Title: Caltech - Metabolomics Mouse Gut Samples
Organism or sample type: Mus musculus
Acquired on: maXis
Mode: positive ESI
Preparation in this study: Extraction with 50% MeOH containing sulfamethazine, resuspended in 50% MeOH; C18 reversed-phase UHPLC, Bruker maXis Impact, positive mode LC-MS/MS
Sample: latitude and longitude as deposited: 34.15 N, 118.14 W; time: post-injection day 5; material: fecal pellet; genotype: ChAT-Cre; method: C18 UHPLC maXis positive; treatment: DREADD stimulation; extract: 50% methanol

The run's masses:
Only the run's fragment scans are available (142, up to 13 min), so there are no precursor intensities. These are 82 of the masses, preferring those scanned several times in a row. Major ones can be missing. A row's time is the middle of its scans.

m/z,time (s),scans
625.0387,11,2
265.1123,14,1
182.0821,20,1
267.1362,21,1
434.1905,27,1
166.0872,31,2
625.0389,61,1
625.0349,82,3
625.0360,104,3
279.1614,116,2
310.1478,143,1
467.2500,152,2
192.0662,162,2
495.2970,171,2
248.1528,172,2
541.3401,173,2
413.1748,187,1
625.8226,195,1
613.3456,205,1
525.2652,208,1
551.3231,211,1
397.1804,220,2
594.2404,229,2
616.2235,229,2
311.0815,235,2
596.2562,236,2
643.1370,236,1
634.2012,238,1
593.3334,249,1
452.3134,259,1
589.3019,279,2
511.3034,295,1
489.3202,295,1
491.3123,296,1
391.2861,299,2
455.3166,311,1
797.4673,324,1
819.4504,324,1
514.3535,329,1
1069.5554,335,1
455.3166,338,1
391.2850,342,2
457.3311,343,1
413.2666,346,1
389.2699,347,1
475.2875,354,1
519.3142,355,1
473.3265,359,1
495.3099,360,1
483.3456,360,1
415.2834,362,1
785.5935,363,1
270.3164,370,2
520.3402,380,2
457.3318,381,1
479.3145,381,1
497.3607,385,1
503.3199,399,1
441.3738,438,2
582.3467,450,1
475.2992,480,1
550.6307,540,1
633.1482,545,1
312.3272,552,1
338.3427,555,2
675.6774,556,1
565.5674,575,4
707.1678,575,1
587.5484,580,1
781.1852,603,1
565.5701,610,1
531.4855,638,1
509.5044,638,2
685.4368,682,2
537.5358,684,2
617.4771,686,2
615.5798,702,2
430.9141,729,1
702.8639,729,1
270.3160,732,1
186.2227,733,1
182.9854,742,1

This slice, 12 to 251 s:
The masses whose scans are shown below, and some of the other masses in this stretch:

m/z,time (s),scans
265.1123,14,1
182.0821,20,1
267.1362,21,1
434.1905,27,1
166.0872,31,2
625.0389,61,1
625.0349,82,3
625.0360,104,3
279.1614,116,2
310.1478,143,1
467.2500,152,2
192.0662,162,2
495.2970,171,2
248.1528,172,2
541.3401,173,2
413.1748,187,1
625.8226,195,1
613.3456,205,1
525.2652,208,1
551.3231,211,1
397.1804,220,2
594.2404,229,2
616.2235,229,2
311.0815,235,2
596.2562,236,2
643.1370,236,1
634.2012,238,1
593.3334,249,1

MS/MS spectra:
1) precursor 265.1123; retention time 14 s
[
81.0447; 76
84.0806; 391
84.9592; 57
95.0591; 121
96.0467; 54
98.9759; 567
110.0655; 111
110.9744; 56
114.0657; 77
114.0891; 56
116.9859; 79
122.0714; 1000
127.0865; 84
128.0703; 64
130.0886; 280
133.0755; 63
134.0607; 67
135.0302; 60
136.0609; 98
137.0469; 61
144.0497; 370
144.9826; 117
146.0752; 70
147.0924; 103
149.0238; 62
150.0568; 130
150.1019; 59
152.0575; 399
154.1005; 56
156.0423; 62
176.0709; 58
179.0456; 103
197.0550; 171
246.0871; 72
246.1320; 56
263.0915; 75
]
Ion formula probably C12H17N4OS+.

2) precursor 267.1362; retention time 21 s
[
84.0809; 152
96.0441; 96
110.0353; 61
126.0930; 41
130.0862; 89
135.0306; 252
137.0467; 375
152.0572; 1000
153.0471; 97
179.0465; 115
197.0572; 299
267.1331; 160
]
By mass alone: 84.0809 C5H10N+. Commonly read as 84.0809 (lysine or pipecolate immonium), though other structures fit.

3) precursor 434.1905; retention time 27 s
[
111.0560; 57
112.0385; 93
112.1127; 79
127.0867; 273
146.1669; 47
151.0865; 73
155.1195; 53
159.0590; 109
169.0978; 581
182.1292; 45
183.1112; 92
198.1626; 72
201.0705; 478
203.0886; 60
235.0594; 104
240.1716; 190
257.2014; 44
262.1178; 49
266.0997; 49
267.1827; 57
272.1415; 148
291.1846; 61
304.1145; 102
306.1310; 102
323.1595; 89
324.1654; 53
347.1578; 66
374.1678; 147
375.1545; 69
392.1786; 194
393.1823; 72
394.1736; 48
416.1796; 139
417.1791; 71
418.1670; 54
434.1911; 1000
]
Likely formula C17H31N5O4S2 ([M+H]+, ion C17H32N5O4S2+). (p = 0.82).
Peak assignments: m/z 111.0560 C5H7N2O+; m/z 112.1127 C7H14N+; m/z 127.0867 C6H11N2O+; m/z 151.0865 C8H11N2O+; m/z 159.0590 C6H11N2OS+; m/z 169.0978 C8H13N2O2+; m/z 182.1292 C9H16N3O+; m/z 183.1112 C7H13N5O+•; m/z 203.0886 C13H15S+; m/z 235.0594 C10H9N3O4+•; m/z 240.1716 C12H22N3O2+; m/z 266.0997 C9H20N3O2S2+; m/z 267.1827 C13H23N4O2+; m/z 306.1310 C12H24N3O2S2+; m/z 347.1578 C14H27N4O2S2+ (C3H5NO2 lost); m/z 374.1678 C15H28N5O2S2+ (C2H4O2 lost); m/z 392.1786 C15H30N5O3S2+ (C2H2O lost); m/z 416.1796 C17H30N5O3S2+ (H2O lost); m/z 434.1911 precursor

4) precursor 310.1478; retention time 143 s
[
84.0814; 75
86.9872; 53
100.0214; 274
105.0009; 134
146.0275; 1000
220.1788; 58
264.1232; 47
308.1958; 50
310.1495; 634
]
Likely formula C16H23NO3S ([M+H]+, ion C16H24NO3S+). (p = 0.91). Class: Carboxylic acids and derivatives. This scan alone may not settle the call.
Possible structures for C16H23NO3S [M+H]+ (probability): 0.15 CCC(C)(C)c1ccc(OCC2NC(C(=O)O)CS2)cc1; 0.04 Cc1ccc(C(C)(C)C)c(OCC2NC(C(=O)O)CS2)c1; 0.81 something else
Peak assignments: m/z 84.0814 C5H10N+; m/z 100.0214 C4H6NS+; m/z 105.0009 C3H5O2S+; m/z 146.0275 C5H8NO2S+; m/z 310.1495 precursor

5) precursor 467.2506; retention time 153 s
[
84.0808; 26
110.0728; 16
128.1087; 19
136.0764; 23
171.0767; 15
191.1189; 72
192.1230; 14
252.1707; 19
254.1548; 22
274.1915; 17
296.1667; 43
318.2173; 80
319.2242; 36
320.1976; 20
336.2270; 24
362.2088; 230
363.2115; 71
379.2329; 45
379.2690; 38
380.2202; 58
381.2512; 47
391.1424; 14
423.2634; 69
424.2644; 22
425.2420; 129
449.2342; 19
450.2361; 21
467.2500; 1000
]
Ion formula probably C22H35N4O7+. (p = 0.58).
Possible structures for C22H34N4O7 [M+H]+ (probability): 0.23 CC(=O)NC(CCCCN=c1ccn(CCCCC(NC(C)=O)C(=O)O)c(C)c1O)C(=O)O; 0.77 something else
Peak assignments: m/z 84.0808 C5H10N+; m/z 136.0764 C8H10NO+; m/z 171.0767 C7H11N2O3+; m/z 191.1189 C11H15N2O+; m/z 252.1707 C13H22N3O2+; m/z 254.1548 C17H20NO+; m/z 274.1915 C16H24N3O+; m/z 296.1667 C19H22NO2+; m/z 319.2242 C15H31N2O5+; m/z 320.1976 C17H26N3O3+; m/z 362.2088 C19H28N3O4+; m/z 380.2202 C19H30N3O5+ (C3H5NO2 lost); m/z 381.2512 C19H33N4O4+ (C3H2O3 lost); m/z 467.2500 precursor

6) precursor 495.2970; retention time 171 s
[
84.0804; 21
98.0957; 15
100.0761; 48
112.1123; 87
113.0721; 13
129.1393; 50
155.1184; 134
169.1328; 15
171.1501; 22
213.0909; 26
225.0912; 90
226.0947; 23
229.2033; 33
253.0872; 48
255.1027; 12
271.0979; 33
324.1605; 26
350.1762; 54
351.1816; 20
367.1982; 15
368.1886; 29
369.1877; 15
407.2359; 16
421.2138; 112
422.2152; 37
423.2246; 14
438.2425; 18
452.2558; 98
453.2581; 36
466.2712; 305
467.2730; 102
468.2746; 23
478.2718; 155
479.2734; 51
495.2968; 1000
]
Likely formula C28H38N4O4 ([M+H]+, ion C28H39N4O4+). (p = 0.77). Class: Macrolactams.
Possible structures for C28H38N4O4 [M+H]+ (probability): 0.17 O=C1CC2NCCCNCCCCN(CCCN1)C(=O)CCc1ccc(O)c(c1)Oc1ccc2cc1 (in silico); 0.83 something else
Peak assignments: m/z 84.0804 C5H10N+; m/z 100.0761 C5H10NO+; m/z 112.1123 C7H14N+; m/z 113.0721 C5H9N2O+; m/z 129.1393 C7H17N2+; m/z 155.1184 C8H15N2O+; m/z 171.1501 C9H19N2O+; m/z 213.0909 C14H13O2+; m/z 225.0912 C15H13O2+; m/z 229.2033 C11H25N4O+; m/z 253.0872 C16H13O3+; m/z 255.1027 C16H15O3+; m/z 324.1605 C20H22NO3+; m/z 350.1762 C22H24NO3+; m/z 407.2359 C25H31N2O3+ (C3H8N2O lost); m/z 421.2138 C25H29N2O4+ (C3H10N2 lost); m/z 452.2558 C26H34N3O4+ (C2H5N lost); m/z 466.2712 C27H36N3O4+ (CH3N lost); m/z 478.2718 C28H36N3O4+ (NH3 lost); m/z 495.2968 precursor

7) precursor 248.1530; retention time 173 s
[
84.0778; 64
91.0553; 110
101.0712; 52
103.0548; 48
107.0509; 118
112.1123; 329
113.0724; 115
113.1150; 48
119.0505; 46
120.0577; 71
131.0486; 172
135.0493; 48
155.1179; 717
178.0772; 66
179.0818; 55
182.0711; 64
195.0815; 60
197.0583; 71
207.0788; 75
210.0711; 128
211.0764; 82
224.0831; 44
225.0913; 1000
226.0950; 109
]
By mass alone: 112.1123 C7H14N+, 101.0712 C4H9N2O+.

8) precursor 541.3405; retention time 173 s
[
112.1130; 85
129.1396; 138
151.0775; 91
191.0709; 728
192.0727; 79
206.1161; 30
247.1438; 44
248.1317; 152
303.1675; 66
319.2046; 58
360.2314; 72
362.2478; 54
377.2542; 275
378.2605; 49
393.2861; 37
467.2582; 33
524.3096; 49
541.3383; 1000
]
Likely formula C30H44N4O5 ([M+H]+, ion C30H45N4O5+). (p = 0.87).
Peak assignments: m/z 112.1130 C7H14N+; m/z 129.1396 C7H17N2+; m/z 191.0709 C11H11O3+; m/z 248.1317 C17H16N2+•; m/z 303.1675 C12H23N4O5+; m/z 393.2861 C21H37N4O3+; m/z 541.3383 precursor

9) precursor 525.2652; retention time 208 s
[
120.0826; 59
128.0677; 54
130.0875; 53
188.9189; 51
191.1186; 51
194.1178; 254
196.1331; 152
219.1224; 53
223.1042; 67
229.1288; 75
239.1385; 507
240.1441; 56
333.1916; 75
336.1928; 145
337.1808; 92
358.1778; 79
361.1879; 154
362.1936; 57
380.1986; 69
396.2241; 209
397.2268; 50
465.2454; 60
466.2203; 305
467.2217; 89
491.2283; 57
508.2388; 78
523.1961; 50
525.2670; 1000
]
Losses from the precursor: NH3 to 508.2388, C2H4O2 to 465.2454, C5H7NO3 to 396.2241.

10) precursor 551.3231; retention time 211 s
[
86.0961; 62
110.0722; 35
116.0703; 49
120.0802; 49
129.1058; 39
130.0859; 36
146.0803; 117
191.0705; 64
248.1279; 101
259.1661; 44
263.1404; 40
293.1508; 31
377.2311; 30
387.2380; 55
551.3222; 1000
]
Likely formula C31H42N4O5 ([M+H]+, ion C31H43N4O5+). This scan alone may not settle the call. (p = 0.75).
Possible structures for C31H42N4O5 [M+H]+ (probability): 0.12 COc1ccc(C=CC(=O)N2CCCCN(C=O)CCCNC(c3ccccc3)CC(=O)NCCC2)cc1OC (in silico); 0.88 something else
Peak assignments: m/z 86.0961 C5H12N+; m/z 110.0722 C5H8N3+; m/z 116.0703 C5H10NO2+; m/z 120.0802 C8H10N+; m/z 130.0859 C6H12NO2+; m/z 191.0705 C11H11O3+; m/z 248.1279 C12H16N4O2+•; m/z 259.1661 C12H23N2O4+; m/z 263.1404 C14H19N2O3+; m/z 293.1508 C15H21N2O4+; m/z 377.2311 C20H31N3O4+•; m/z 551.3222 precursor

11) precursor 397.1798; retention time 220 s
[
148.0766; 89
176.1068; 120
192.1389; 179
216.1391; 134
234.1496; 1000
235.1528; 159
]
Ion formula probably C19H29N2O5S+. (p = 0.56).
Peak assignments: m/z 148.0766 C9H10NO+; m/z 176.1068 C11H14NO+; m/z 192.1389 C12H18NO+; m/z 216.1391 C14H18NO+; m/z 234.1496 C14H20NO2+

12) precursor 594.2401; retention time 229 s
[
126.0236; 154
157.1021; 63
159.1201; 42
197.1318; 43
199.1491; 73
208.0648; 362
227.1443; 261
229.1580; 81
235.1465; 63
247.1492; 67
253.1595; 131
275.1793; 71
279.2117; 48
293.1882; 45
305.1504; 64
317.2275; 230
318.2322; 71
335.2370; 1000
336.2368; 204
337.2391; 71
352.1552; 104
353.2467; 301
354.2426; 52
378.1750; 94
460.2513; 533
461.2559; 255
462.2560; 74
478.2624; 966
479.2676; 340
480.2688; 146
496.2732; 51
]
Likely formula C26H43NO10S2 ([M+H]+, ion C26H44NO10S2+). (p = 0.86). Class: Steroids and steroid derivatives.
Possible structures for C26H43NO10S2 [M+H]+ (probability): 0.04 CC(CCC(=O)NCCS(=O)(=O)O)C1CCC2C3C(=O)CC4CC(OS(=O)(=O)O)CCC4(C)C3CC(O)C12C (in silico); 0.03 CC(CCC(=O)NCCS(=O)(=O)O)C1CCC2C3C(OS(=O)(=O)O)CC4CC(=O)CCC4(C)C3CC(O)C12C (in silico); 0.03 CC(CCC(=O)NCCS(=O)(=O)O)C1CCC2C3C(O)CC4CC(=O)CCC4(C)C3CC(OS(=O)(=O)O)C12C (in silico); 0.90 something else
Peak assignments: m/z 157.1021 C12H13+; m/z 159.1201 C9H19S+; m/z 199.1491 C15H19+; m/z 208.0648 C7H14NO4S+; m/z 227.1443 C16H19O+; m/z 247.1492 C19H19+; m/z 253.1595 C18H21O+; m/z 275.1793 C21H23+; m/z 279.2117 C21H27+; m/z 317.2275 C24H29+; m/z 335.2370 C24H31O+; m/z 336.2368 C20H34NOS+; m/z 378.1750 C20H28NO4S+; m/z 460.2513 C23H40O7S+•; m/z 496.2732 C26H42NO6S+ (H2O4S lost)

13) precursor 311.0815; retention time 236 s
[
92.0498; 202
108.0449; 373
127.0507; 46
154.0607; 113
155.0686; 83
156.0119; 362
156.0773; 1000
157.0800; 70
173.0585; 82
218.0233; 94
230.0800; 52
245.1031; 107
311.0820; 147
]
[M+H]+ of C12H14N4O4S, probably Sulfadimethoxine, COc1cc(NS(=O)(=O)c2ccc(N)cc2)nc(OC)n1. (p = 0.79). Class: Benzene and substituted derivatives.
Possible structures for C12H14N4O4S [M+H]+ (probability): 0.79 Sulfadimethoxine, COc1cc(NS(=O)(=O)c2ccc(N)cc2)nc(OC)n1; 0.09 sulphamoprine, COc1cc(OC)nc(NS(=O)(=O)c2ccc(N)cc2)n1; 0.05 Sulfadoxine, COc1ncnc(NS(=O)(=O)c2ccc(N)cc2)c1OC; 0.07 something else
Peak assignments: m/z 92.0498 C6H6N+ from *c1ccc(N)cc1; m/z 108.0449 C6H6NO+; m/z 127.0507 C5H7N2O2+; m/z 154.0607 C6H8N3O2+ from *Nc1cc(OC)nc(OC)n1; m/z 156.0119 C6H6NO2S+ from *S(=O)(=O)c1ccc(N)cc1; m/z 156.0773 C6H10N3O2+ from *Nc1cc(OC)nc(OC)n1; m/z 218.0233 C6H8N3O4S+ from *S(=O)(=O)Nc1cc(OC)nc(OC)n1; m/z 311.0820 precursor

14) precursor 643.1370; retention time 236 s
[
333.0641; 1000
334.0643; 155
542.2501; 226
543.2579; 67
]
Comes out with scan 13, and the two masses fit one molecule, C12H14N4O4S, as [M+H]+ there and [2M+Na]+ here. The ion is then C24H28N8NaO8S2+.

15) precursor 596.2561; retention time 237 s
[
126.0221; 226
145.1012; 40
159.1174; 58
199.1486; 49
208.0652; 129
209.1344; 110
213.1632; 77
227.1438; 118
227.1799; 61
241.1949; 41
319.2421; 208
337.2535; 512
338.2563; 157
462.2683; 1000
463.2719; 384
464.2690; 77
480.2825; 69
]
Composition C26H46NO10S2+; not identified further.

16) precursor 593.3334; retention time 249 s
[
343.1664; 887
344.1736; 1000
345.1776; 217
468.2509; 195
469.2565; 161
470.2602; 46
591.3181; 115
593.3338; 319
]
Likely formula C33H44N4O6 ([M+H]+, ion C33H45N4O6+). (p = 0.88). Class: Tetrapyrroles and derivatives.
Possible structures for C33H44N4O6 [M+H]+ (probability): 0.12 CCC1=C(C)C(=O)NC1CC1=NC(=Cc2[nH]c(CC3NC(=O)C(CC)C3C)c(C)c2CCC(=O)O)C(CCC(=O)O)=C1C (in silico); 0.04 CCC=C(C)C(Cc1[nH]c(C=C2N=C(CC3NC(=O)C(C)=C3CC)C(C)=C2CCC(=O)O)c(CCC(=O)O)c1C)NC=O; 0.84 something else
Peak assignments: m/z 343.1664 C19H23N2O4+; m/z 344.1736 C19H24N2O4+•; m/z 468.2509 C26H34N3O5+; m/z 593.3338 precursor

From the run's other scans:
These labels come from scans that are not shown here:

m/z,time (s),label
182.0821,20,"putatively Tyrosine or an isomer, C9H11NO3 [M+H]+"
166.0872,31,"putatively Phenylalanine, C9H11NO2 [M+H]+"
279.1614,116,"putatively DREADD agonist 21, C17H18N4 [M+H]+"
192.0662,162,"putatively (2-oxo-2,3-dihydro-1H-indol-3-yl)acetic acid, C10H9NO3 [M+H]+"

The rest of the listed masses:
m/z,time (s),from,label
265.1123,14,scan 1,tentatively C12H17N4OS+
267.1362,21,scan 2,unassigned
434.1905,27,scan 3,probably C17H31N5O4S2 [M+H]+
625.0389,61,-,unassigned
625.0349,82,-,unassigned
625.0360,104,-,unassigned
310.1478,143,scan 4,probably C16H23NO3S [M+H]+
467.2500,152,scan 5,tentatively C22H35N4O7+
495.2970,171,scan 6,probably C28H38N4O4 [M+H]+
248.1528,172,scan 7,unassigned
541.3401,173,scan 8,probably C30H44N4O5 [M+H]+
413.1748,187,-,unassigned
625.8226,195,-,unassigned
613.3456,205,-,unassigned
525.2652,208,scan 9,unassigned
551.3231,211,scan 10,probably C31H42N4O5 [M+H]+
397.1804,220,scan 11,tentatively C19H29N2O5S+
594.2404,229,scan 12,probably C26H43NO10S2 [M+H]+
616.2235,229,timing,probably [M+Na]+ of the molecule that gives 594.2404 (C26H43NO10S2)
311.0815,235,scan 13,"likely Sulfadimethoxine, C12H14N4O4S [M+H]+, often an added standard"
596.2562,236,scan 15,probably C26H46NO10S2+
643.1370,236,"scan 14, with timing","probably [2M+Na]+ of the molecule that gives 311.0815 (likely Sulfadimethoxine), often an added standard"
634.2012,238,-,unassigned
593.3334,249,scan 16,probably C33H44N4O6 [M+H]+

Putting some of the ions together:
- At 229 s, 2 masses probably come from one molecule, C26H43NO10S2: 594.2404 [M+H]+ and 616.2235 [M+Na]+.
- At 235 s, 2 masses probably come from one molecule, likely Sulfadimethoxine (C12H14N4O4S), often an added standard: 311.0815 [M+H]+ and 643.1370 [2M+Na]+.